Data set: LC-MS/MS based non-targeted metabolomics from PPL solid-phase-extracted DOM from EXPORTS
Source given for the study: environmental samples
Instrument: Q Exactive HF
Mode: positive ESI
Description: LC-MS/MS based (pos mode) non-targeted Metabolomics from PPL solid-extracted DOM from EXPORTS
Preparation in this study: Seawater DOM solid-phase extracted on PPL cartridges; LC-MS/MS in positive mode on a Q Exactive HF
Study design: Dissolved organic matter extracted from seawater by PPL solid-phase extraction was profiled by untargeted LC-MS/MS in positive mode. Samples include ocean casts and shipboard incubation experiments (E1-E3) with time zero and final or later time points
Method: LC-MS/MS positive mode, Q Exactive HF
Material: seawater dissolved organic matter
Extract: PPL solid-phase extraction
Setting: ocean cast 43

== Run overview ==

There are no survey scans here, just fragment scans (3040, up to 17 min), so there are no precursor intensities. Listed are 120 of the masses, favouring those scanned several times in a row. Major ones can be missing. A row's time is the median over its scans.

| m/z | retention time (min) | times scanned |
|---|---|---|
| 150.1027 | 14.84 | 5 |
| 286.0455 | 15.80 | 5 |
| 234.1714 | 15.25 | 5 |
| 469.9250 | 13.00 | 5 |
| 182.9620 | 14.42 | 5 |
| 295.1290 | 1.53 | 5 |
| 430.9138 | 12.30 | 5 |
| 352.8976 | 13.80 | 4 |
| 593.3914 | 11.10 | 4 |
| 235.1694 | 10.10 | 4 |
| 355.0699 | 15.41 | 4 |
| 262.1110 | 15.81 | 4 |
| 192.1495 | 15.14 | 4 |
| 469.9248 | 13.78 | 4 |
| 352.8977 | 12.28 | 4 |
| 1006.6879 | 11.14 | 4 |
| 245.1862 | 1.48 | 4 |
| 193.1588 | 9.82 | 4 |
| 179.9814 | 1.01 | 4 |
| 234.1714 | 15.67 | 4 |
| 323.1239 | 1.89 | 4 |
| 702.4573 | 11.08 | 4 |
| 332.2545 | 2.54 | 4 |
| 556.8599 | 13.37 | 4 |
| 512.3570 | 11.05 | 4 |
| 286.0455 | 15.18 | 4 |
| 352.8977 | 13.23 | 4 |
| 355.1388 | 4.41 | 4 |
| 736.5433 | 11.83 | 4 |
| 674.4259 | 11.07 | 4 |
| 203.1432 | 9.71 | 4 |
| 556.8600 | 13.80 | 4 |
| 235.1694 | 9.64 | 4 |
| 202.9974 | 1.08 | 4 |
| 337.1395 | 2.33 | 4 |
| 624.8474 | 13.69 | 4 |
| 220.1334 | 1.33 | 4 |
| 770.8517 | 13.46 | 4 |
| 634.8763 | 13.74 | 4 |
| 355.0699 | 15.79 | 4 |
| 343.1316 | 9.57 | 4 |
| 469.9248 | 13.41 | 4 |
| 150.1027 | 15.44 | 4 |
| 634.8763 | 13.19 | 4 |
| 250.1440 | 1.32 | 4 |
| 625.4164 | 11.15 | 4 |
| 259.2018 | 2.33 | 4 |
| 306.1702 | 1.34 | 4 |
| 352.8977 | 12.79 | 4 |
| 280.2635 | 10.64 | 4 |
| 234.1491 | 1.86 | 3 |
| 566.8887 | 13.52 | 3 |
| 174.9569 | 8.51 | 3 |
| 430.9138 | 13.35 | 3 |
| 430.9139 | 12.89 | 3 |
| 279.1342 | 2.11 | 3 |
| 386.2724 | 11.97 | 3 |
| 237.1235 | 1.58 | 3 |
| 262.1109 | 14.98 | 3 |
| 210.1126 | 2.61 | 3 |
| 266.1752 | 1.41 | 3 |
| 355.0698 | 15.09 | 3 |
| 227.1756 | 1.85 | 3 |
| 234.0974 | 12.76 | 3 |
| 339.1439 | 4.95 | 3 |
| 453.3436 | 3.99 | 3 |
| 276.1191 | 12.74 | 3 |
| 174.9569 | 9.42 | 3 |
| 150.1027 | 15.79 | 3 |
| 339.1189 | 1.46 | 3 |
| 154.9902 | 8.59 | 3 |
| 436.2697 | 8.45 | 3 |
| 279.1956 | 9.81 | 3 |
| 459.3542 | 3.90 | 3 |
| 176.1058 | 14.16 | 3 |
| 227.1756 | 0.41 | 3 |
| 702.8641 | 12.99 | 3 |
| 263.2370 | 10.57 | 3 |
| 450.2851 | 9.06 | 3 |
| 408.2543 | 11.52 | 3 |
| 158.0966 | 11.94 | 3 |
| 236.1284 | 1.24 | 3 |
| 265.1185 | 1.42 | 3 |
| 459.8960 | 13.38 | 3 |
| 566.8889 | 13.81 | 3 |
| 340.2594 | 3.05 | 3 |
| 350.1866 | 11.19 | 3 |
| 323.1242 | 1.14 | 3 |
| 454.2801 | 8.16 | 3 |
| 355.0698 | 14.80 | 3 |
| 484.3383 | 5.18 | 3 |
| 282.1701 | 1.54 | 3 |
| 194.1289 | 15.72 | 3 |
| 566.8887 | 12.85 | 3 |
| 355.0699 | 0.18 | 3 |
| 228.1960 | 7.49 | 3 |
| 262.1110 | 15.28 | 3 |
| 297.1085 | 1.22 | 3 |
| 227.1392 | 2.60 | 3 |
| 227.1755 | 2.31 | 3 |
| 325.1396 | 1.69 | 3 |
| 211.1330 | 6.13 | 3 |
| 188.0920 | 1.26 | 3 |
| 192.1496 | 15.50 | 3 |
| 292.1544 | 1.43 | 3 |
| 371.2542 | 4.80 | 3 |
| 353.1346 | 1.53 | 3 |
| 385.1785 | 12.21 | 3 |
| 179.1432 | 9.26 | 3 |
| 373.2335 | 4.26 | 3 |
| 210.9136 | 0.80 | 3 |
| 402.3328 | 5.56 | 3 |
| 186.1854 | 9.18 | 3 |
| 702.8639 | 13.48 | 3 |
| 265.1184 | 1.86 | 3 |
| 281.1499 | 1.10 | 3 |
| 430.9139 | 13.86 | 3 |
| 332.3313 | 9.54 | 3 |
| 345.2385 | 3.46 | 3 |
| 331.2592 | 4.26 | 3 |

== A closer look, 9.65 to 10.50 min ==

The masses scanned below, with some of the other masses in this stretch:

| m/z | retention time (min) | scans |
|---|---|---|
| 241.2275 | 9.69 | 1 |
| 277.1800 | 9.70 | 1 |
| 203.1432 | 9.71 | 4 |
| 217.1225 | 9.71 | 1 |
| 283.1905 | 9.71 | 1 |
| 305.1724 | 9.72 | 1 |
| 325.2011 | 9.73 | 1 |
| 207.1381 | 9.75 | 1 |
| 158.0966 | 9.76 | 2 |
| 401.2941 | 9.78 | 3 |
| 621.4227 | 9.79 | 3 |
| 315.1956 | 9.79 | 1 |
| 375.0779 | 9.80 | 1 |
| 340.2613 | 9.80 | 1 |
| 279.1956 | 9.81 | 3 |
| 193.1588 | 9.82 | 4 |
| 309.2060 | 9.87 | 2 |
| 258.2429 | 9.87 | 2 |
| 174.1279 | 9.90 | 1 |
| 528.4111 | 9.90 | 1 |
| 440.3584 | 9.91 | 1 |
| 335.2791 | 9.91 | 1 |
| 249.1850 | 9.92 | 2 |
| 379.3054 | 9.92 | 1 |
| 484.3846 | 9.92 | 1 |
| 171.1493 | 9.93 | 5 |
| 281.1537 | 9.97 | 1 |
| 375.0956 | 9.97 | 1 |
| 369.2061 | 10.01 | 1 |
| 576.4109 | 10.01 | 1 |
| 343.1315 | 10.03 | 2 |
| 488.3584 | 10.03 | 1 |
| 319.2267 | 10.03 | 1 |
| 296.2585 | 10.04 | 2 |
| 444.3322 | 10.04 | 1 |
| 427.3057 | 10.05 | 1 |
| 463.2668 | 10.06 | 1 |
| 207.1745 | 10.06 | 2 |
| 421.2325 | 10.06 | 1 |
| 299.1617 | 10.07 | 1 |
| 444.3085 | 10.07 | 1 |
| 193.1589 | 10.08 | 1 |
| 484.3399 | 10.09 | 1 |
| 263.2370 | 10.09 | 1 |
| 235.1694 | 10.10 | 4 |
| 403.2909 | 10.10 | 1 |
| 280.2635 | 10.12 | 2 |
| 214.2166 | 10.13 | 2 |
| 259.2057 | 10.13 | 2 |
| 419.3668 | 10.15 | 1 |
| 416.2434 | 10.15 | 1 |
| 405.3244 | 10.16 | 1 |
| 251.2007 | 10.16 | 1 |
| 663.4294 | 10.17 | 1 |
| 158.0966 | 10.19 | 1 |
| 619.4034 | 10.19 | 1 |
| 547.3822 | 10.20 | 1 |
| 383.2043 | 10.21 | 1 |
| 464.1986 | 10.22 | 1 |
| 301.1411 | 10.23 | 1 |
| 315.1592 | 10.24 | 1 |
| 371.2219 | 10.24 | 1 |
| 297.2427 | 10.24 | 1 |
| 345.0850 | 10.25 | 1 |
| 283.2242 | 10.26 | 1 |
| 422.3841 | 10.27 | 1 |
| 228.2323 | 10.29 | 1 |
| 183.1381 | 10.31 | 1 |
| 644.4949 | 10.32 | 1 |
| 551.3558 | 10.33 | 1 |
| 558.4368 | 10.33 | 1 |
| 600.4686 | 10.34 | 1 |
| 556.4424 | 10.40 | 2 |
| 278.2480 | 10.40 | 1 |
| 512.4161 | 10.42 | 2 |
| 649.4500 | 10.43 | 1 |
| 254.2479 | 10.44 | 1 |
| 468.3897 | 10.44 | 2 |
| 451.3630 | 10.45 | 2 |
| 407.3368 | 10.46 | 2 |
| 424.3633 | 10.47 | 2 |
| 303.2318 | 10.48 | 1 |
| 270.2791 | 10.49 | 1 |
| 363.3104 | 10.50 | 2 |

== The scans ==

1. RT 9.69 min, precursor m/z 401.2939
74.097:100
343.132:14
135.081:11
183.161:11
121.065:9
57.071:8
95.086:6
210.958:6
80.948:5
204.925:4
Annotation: Low-mass fragments fit 135.081 C9H11O+, 121.065 C8H9O+, 95.086 C7H11+, 74.097 C4H12N+.

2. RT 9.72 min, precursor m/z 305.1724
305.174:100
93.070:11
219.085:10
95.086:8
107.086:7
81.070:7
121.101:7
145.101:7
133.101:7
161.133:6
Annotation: Ion C16H26NaO4+, likely [M+Na]+ of C16H26O4; structure open. This ion alone may not settle the call.
Fragment ions: 81.070 = C6H9+ | 93.070 = C7H9+ | 95.086 = C7H11+ | 107.086 = C8H11+ | 121.101 = C9H13+ | 133.101 = C10H13+ | 145.101 = C11H13+ | 161.133 = C12H17+ | 305.174 = precursor

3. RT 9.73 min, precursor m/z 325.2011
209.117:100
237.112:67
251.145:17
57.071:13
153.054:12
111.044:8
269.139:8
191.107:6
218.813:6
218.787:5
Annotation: Ion C18H29O5+, likely [M+H]+ of C18H28O5; structure open.
Fragment ions: 57.071 = C4H9+ | 111.044 = C6H7O2+ | 153.054 = C8H9O3+ | 191.107 = C12H15O2+ | 209.117 = C12H17O3+ | 237.112 = C13H17O4+ loss of C5H12O | 269.139 = C14H21O5+ loss of C4H8

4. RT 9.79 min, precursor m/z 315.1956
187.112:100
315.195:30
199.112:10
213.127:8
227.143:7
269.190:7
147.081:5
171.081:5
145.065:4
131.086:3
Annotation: Tentatively CC(C)c1ccc2c(c1)C(=O)CC1C(C)(C(=O)O)CCCC21C (C20H26O3, [M+H]+). Likely class: Prenol lipids.
Fragment ions: 145.065 = C10H9O+ | 147.081 = C10H11O+ | 171.081 = C12H11O+ | 187.112 = C13H15O+ | 199.112 = C14H15O+ | 213.127 = C15H17O+ | 227.143 = C16H19O+ loss of C4H8O2 | 315.195 = precursor
Ranked candidates for C20H26O3 [M+H]+: CC(C)c1ccc2c(c1)C(=O)CC1C(C)(C(=O)O)CCCC21C, p=0.68 | CC(C)c1ccc2c(c1)C(=O)CC1C(C)(C)CCCC21C(=O)O, p=0.06 | CC(C)c1ccc2c(c1)C(=O)CC1C(C)(OC=O)CCCC21C, p=0.05 | CC(C)c1ccc2c(c1)CC(=O)C1C(C)(C(=O)O)CCCC21C, p=0.04 | CC(C)c1ccc2c(c1)C(=O)CC1(C)C(C(=O)O)CCCC21C, p=0.04 | none of these, p=0.13

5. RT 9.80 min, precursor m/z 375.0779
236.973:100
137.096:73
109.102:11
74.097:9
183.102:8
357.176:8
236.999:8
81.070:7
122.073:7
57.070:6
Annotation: Low-mass fragments fit 137.096 C9H13O+, 109.102 C8H13+, 81.070 C6H9+, 74.097 C4H12N+, 57.070 C4H9+. Formula candidates: C18H17Cl2N4O+ 0.32.

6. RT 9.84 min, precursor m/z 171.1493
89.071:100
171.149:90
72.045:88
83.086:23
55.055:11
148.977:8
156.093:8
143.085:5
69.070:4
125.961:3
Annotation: Ion C9H19N2O+, likely [M+H]+ of C9H18N2O; structure open.
Fragment ions: 55.055 = C4H7+ | 72.045 = C3H6NO+ loss of C6H13N | 83.086 = C6H11+ loss of C3H8N2O | 89.071 = C3H9N2O+ loss of C6H10 | 171.149 = precursor
Ranked candidates for C9H18N2O [M+H]+: 3-Cyclohexyl-1,1-dimethylurea, CN(C)C(=O)NC1CCCCC1, p=0.14 | none of these, p=0.86

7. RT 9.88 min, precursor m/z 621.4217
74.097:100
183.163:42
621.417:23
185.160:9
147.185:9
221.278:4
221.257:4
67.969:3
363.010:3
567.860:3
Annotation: Tentative composition C32H61O11+. This ion alone may not settle the call. Much of the strong signal is not assigned to this ion.

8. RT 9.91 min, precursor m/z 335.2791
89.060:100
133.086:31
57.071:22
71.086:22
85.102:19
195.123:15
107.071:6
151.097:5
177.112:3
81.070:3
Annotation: Tentatively 2-[2-[2-(2-decoxyethoxy)ethoxy]ethoxy]ethanol, CCCCCCCCCCOCCOCCOCCOCCO or a related isomer (C18H38O5, [M+H]+). Likely class: Organooxygen compounds.
Fragment ions: 57.071 = C4H9+ | 71.086 = C5H11+ | 85.102 = C6H13+ | 107.071 = C4H11O3+ | 151.097 = C6H15O4+ | 195.123 = C8H19O5+

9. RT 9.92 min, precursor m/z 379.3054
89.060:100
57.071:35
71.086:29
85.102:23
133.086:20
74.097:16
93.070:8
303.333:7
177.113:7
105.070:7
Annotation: Tentatively 2-[2-[2-[2-(2-decoxyethoxy)ethoxy]ethoxy]ethoxy]ethanol, CCCCCCCCCCOCCOCCOCCOCCOCCO or a related isomer (C20H42O6, [M+H]+). Likely class: Organooxygen compounds.
Fragment ions: 57.071 = C4H9+ | 71.086 = C5H11+ | 85.102 = C6H13+ | 89.060 = C4H9O2+ | 93.070 = C7H9+ | 105.070 = C8H9+ | 133.086 = C6H13O3+ | 177.113 = C8H17O4+

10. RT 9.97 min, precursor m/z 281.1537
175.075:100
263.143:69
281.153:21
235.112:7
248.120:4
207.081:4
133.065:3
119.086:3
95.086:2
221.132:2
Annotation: Ion C19H21O2+, likely [M+H]+ of C19H20O2; structure open.
Fragment ions: 175.075 = C11H11O2+ | 235.112 = C17H15O+ loss of C2H6O | 263.143 = C19H19O+ loss of H2O | 281.153 = precursor

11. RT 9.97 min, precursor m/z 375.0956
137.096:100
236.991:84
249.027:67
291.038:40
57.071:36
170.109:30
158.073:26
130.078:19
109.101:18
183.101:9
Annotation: Low-mass fragments fit 137.096 C9H13O+, 109.101 C8H13+.

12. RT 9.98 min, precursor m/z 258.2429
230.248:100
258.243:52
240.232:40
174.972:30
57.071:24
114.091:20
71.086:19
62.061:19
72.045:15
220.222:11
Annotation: Ion C15H32NO2+, likely [M+H]+ of C15H31NO2; structure open.
Fragment ions: 57.071 = C4H9+ | 62.061 = C2H8NO+ | 71.086 = C5H11+ | 72.045 = C3H6NO+ | 114.091 = C6H12NO+ | 230.248 = C14H32NO+ loss of CO | 240.232 = C15H30NO+ loss of H2O | 258.243 = precursor
Ranked candidates for C15H31NO2 [M+H]+: CCCCCCCCCCCCN(C=O)CCO (in silico), p=0.20 | none of these, p=0.80

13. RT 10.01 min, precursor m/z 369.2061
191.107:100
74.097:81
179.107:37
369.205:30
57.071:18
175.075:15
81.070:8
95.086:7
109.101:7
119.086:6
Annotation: Low-mass fragments fit 119.086 C9H11+, 109.101 C8H13+, 95.086 C7H11+, 81.070 C6H9+, 74.097 C4H12N+, 57.071 C4H9+.

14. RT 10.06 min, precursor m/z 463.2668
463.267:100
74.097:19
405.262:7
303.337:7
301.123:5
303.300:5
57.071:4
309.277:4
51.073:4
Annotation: Tentatively Admilparant, CCCN(C)C(=O)OCc1c(-c2ccc(OC3CCCC(C(=O)O)C3)c(C)n2)nnn1C (C22H31N5O5, [M+NH4]+).
Fragment ions: 57.071 = C4H9+ | 74.097 = C4H12N+ | 405.262 = C20H33N6O3+ loss of C2H2O2 | 463.267 = precursor
Ranked candidates for C22H31N5O5 [M+NH4]+: Admilparant, CCCN(C)C(=O)OCc1c(-c2ccc(OC3CCCC(C(=O)O)C3)c(C)n2)nnn1C, p=0.52 | none of these, p=0.48

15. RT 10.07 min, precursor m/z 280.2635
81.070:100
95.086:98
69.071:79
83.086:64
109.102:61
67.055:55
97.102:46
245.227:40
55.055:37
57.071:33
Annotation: Tentatively the lipid FA 18:2 amide (C18H33NO, [M+H]+).
Fragment ions: 55.055 = C4H7+ | 57.071 = C4H9+ | 67.055 = C5H7+ | 69.071 = C5H9+ | 81.070 = C6H9+ | 83.086 = C6H11+ | 95.086 = C7H11+ | 97.102 = C7H13+ | 109.102 = C8H13+ | 245.227 = C18H29+ loss of H2O + NH3

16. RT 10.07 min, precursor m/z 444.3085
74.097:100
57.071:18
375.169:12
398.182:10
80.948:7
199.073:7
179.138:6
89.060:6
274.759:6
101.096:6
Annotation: Low-mass fragments fit 101.096 C6H13O+, 89.060 C4H9O2+, 74.097 C4H12N+.

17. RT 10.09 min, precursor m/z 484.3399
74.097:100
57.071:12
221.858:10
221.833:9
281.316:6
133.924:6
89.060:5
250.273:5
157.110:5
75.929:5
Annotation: Low-mass fragments fit 89.060 C4H9O2+, 74.097 C4H12N+. Formula candidates: C23H51NO7P+ 0.18.

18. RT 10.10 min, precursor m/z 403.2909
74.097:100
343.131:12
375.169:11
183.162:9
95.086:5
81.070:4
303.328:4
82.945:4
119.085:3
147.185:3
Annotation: Low-mass fragments fit 95.086 C7H11+, 74.097 C4H12N+.

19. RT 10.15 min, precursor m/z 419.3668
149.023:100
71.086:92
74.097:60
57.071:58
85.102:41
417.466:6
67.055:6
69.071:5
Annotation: Low-mass fragments fit 149.023 C8H5O3+, 85.102 C6H13+, 74.097 C4H12N+, 71.086 C5H11+, 67.055 C5H7+.

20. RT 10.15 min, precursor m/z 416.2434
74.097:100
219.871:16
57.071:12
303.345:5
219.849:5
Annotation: Tentative composition C24H34NO5+. A better scan would help confirm this.
Fragment ions: 57.071 = C4H9+ | 74.097 = C4H12N+

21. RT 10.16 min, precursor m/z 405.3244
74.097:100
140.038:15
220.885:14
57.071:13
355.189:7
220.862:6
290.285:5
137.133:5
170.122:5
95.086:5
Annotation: Low-mass fragments fit 74.097 C4H12N+, 57.071 C4H9+.

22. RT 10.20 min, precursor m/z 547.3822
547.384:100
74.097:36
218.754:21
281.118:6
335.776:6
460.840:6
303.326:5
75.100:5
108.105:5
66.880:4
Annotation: Tentative composition C27H56NaO9+. This ion alone may not settle the call.

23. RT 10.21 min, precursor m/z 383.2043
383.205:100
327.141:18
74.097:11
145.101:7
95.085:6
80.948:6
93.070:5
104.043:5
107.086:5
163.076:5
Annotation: Tentative composition C18H32NaO7+. A better scan would help confirm this.

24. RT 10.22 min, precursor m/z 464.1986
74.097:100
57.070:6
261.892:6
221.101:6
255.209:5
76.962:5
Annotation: Low-mass fragments fit 74.097 C4H12N+, 57.070 C4H9+.

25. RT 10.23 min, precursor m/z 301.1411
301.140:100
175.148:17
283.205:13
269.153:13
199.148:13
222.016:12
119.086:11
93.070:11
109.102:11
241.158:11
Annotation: Ion C16H22NaO4+, likely [M+Na]+ of C16H22O4; structure open. A better scan would help confirm this.
Fragment ions: 93.070 = C7H9+ | 109.102 = C8H13+ | 119.086 = C9H11+ | 199.148 = C15H19+ | 301.140 = precursor
Ranked candidates for C16H22O4 [M+Na]+: Dibutyl terephthalate, CCCCOC(=O)c1ccc(C(=O)OCCCC)cc1, p=0.17 | none of these, p=0.83

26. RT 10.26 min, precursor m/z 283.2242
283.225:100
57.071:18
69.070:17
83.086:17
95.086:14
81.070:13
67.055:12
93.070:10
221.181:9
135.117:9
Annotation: Tentatively 2-(2-undecoxyethoxy)ethanol, CCCCCCCCCCCOCCOCCO or a related isomer (C15H32O3, [M+Na]+). This ion alone may not settle the call.
Fragment ions: 57.071 = C4H9+ | 67.055 = C5H7+ | 69.070 = C5H9+ | 81.070 = C6H9+ | 83.086 = C6H11+ | 93.070 = C7H9+ | 95.086 = C7H11+ | 135.117 = C10H15+ | 283.225 = precursor

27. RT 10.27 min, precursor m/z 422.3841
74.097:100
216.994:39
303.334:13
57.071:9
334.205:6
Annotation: Low-mass fragments fit 74.097 C4H12N+, 57.071 C4H9+.

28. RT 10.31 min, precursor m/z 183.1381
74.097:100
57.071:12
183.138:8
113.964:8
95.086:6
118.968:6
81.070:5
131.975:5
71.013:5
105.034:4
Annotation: Tentative composition C11H19O2+. Much of the strong signal is not assigned to this ion.

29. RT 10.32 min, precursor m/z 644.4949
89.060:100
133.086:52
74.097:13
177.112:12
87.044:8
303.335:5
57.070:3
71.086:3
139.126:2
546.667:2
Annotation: Tentatively CCCCCCCCCCCCOCCOCCOCCOCCOCCOCCOCCOCCOCCOCCO or a related isomer (C32H66O11, [M+NH4]+). Likely class: Organooxygen compounds.
Fragment ions: 87.044 = C4H7O2+ | 89.060 = C4H9O2+ | 133.086 = C6H13O3+ | 177.112 = C8H17O4+

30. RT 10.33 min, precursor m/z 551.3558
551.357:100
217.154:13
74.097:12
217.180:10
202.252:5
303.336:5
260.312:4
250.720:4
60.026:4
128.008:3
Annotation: The ion is C29H52NaO8+. This ion alone may not settle the call.

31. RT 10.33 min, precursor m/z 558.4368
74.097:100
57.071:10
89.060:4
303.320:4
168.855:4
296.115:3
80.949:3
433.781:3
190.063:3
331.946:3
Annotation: Formula candidates: C31H60NO7+ 0.51. Under C31H60NO7+: fragments: 74.097 C4H12N+, 57.071 C4H9+.

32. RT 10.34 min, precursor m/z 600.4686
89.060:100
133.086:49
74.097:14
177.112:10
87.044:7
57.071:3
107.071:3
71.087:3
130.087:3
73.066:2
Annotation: Likely Polidocanol, CCCCCCCCCCCCOCCOCCOCCOCCOCCOCCOCCOCCOCCO or a close isomer (C30H62O10, [M+NH4]+). Likely class: Organooxygen compounds.
Fragment ions: 87.044 = C4H7O2+ | 89.060 = C4H9O2+ | 133.086 = C6H13O3+ | 177.112 = C8H17O4+

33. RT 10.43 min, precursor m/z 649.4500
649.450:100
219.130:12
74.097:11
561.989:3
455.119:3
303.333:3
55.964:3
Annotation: The ion is C32H66NaO11+. This ion alone may not settle the call.

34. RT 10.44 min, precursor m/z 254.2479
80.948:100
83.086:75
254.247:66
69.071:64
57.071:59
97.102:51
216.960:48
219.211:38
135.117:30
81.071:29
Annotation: Neutral losses: H2O + NH3 to 219.211. Low-mass fragments fit 97.102 C7H13+, 83.086 C6H11+, 81.071 C6H9+, 69.071 C5H9+.

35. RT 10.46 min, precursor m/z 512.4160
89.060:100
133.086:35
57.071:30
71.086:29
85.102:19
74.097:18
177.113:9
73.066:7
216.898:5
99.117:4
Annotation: Tentatively Dodecylheptaglycol, CCCCCCCCCCCCOCCOCCOCCOCCOCCOCCOCCO or a related isomer (C26H54O8, [M+NH4]+). Likely class: Organooxygen compounds.
Fragment ions: 57.071 = C4H9+ | 71.086 = C5H11+ | 73.066 = C4H9O+ | 85.102 = C6H13+ | 89.060 = C4H9O2+ | 99.117 = C7H15+ | 133.086 = C6H13O3+ | 177.113 = C8H17O4+

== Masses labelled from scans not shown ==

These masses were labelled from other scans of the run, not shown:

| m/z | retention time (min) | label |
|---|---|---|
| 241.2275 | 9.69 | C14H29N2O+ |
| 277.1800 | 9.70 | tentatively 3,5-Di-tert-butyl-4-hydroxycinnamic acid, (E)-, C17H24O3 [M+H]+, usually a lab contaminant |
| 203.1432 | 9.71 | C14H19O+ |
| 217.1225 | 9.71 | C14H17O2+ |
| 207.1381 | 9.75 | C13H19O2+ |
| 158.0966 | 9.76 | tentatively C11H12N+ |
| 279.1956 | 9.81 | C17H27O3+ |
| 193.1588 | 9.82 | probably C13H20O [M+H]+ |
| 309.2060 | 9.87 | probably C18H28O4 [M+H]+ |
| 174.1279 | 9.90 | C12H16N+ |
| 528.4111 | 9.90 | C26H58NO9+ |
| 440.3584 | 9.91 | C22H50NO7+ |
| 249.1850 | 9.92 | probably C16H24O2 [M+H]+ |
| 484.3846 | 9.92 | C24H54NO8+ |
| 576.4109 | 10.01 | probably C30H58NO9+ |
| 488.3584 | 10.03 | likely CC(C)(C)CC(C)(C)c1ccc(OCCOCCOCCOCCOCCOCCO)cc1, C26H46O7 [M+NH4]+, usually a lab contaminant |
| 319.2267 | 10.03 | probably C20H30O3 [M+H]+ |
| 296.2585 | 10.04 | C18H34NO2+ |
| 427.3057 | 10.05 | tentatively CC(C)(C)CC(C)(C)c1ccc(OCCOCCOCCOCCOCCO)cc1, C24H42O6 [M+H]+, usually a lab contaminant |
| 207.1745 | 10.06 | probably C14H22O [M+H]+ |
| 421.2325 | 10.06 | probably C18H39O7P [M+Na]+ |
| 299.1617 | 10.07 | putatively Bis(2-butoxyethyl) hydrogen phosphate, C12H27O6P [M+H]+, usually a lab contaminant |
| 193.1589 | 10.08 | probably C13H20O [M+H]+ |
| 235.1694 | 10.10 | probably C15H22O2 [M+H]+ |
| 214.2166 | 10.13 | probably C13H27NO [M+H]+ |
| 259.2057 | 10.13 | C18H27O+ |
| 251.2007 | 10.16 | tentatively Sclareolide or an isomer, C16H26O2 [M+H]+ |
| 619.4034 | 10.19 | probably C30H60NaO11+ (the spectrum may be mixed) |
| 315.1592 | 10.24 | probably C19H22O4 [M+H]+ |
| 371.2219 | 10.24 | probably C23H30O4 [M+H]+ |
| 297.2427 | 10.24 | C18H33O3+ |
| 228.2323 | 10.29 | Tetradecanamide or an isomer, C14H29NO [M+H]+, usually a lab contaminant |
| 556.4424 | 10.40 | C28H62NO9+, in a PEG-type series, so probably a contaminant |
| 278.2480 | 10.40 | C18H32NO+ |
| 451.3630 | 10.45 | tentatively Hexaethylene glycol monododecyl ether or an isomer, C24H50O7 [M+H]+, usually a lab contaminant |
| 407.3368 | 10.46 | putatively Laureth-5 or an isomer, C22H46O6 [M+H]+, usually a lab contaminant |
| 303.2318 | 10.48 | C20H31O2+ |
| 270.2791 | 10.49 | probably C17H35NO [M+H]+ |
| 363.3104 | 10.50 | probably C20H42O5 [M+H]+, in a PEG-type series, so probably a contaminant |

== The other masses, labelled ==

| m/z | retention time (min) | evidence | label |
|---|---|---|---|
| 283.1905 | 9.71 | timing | probably [M+H]+ of the molecule that gives 305.1724 (C16H26O4) |
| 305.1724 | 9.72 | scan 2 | probably C16H26O4 [M+Na]+ |
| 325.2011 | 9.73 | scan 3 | probably C18H28O5 [M+H]+ |
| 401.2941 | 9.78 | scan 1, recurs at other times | unassigned (perhaps background, or a peak's tail) |
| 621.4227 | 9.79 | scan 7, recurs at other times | tentatively C32H61O11+ (the spectrum may be mixed) (perhaps background, or a peak's tail) |
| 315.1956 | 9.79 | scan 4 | tentatively CC(C)c1ccc2c(c1)C(=O)CC1C(C)(C(=O)O)CCCC21C, C20H26O3 [M+H]+ |
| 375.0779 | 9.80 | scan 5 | unassigned |
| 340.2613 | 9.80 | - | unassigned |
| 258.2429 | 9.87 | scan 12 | probably C15H31NO2 [M+H]+ |
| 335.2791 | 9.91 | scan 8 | tentatively 2-[2-[2-(2-decoxyethoxy)ethoxy]ethoxy]ethanol or an isomer, C18H38O5 [M+H]+, usually a lab contaminant |
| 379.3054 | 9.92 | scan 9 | tentatively 2-[2-[2-[2-(2-decoxyethoxy)ethoxy]ethoxy]ethoxy]ethanol or an isomer, C20H42O6 [M+H]+, usually a lab contaminant |
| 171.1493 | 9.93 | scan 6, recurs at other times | probably C9H18N2O [M+H]+ (perhaps background, or a peak's tail) |
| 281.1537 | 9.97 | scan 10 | probably C19H20O2 [M+H]+ |
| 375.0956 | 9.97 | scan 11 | unassigned |
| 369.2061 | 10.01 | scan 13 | unassigned |
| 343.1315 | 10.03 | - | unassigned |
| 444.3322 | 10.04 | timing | probably [M+NH4]+ of the molecule that gives 427.3057 (tentatively CC(C)(C)CC(C)(C)c1ccc(OCCOCCOCCOCCOCCO)cc1), usually a lab contaminant |
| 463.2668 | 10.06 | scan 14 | tentatively Admilparant, C22H31N5O5 [M+NH4]+ |
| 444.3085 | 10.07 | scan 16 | unassigned |
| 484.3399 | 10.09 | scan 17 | unassigned |
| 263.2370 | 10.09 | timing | probably [M+H-NH3]+ of the molecule that gives 280.2635 (tentatively FA 18:2 amide) |
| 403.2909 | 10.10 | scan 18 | unassigned |
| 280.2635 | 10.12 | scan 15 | tentatively FA 18:2 amide, C18H33NO [M+H]+ |
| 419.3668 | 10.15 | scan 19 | unassigned |
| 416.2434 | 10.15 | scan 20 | tentatively C24H34NO5+ |
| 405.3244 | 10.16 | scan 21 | unassigned |
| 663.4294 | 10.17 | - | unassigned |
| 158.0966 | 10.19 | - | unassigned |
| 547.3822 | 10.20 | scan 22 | tentatively C27H56NaO9+ |
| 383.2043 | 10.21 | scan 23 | tentatively C18H32NaO7+ |
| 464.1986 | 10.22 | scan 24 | unassigned |
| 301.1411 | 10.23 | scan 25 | probably C16H22O4 [M+Na]+ |
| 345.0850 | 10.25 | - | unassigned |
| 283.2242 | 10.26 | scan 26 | tentatively 2-(2-undecoxyethoxy)ethanol or an isomer, C15H32O3 [M+Na]+, usually a lab contaminant |
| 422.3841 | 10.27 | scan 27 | unassigned |
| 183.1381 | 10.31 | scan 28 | tentatively C11H19O2+ (the spectrum may be mixed) |
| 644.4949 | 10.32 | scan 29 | tentatively CCCCCCCCCCCCOCCOCCOCCOCCOCCOCCOCCOCCOCCOCCO or an isomer, C32H66O11 [M+NH4]+, usually a lab contaminant |
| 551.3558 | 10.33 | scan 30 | probably C29H52NaO8+ |
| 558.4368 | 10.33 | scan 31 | unassigned |
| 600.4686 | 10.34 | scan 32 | likely Polidocanol or an isomer, C30H62O10 [M+NH4]+, usually a lab contaminant |
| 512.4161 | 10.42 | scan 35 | tentatively Dodecylheptaglycol or an isomer, C26H54O8 [M+NH4]+, usually a lab contaminant |
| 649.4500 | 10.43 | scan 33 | probably C32H66NaO11+ |
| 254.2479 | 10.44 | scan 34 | unassigned |
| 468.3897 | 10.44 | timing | probably [M+NH4]+ of the molecule that gives 451.3630 (tentatively Hexaethylene glycol monododecyl ether or an isomer), usually a lab contaminant |
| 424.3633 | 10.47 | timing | probably [M+NH4]+ of the molecule that gives 407.3368 (putatively Laureth-5 or an isomer), usually a lab contaminant |

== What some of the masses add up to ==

- At 9.72 min, 2 masses probably come from one molecule, C16H26O4: 305.1724 [M+Na]+ and 283.1905 [M+H]+.
- At 10.05 min, 2 masses probably come from one molecule, tentatively CC(C)(C)CC(C)(C)c1ccc(OCCOCCOCCOCCOCCO)cc1 (C24H42O6), usually a lab contaminant: 427.3057 [M+H]+ and 444.3322 [M+NH4]+.
- At 10.12 min, 2 masses probably come from one molecule, tentatively FA 18:2 amide (C18H33NO): 280.2635 [M+H]+ and 263.2370 [M+H-NH3]+.
- At 10.45 min, 2 masses probably come from one molecule, tentatively Hexaethylene glycol monododecyl ether or an isomer (C24H50O7), usually a lab contaminant: 451.3630 [M+H]+ and 468.3897 [M+NH4]+.
- At 10.46 min, 2 masses probably come from one molecule, putatively Laureth-5 or an isomer (C22H46O6), usually a lab contaminant: 407.3368 [M+H]+ and 424.3633 [M+NH4]+.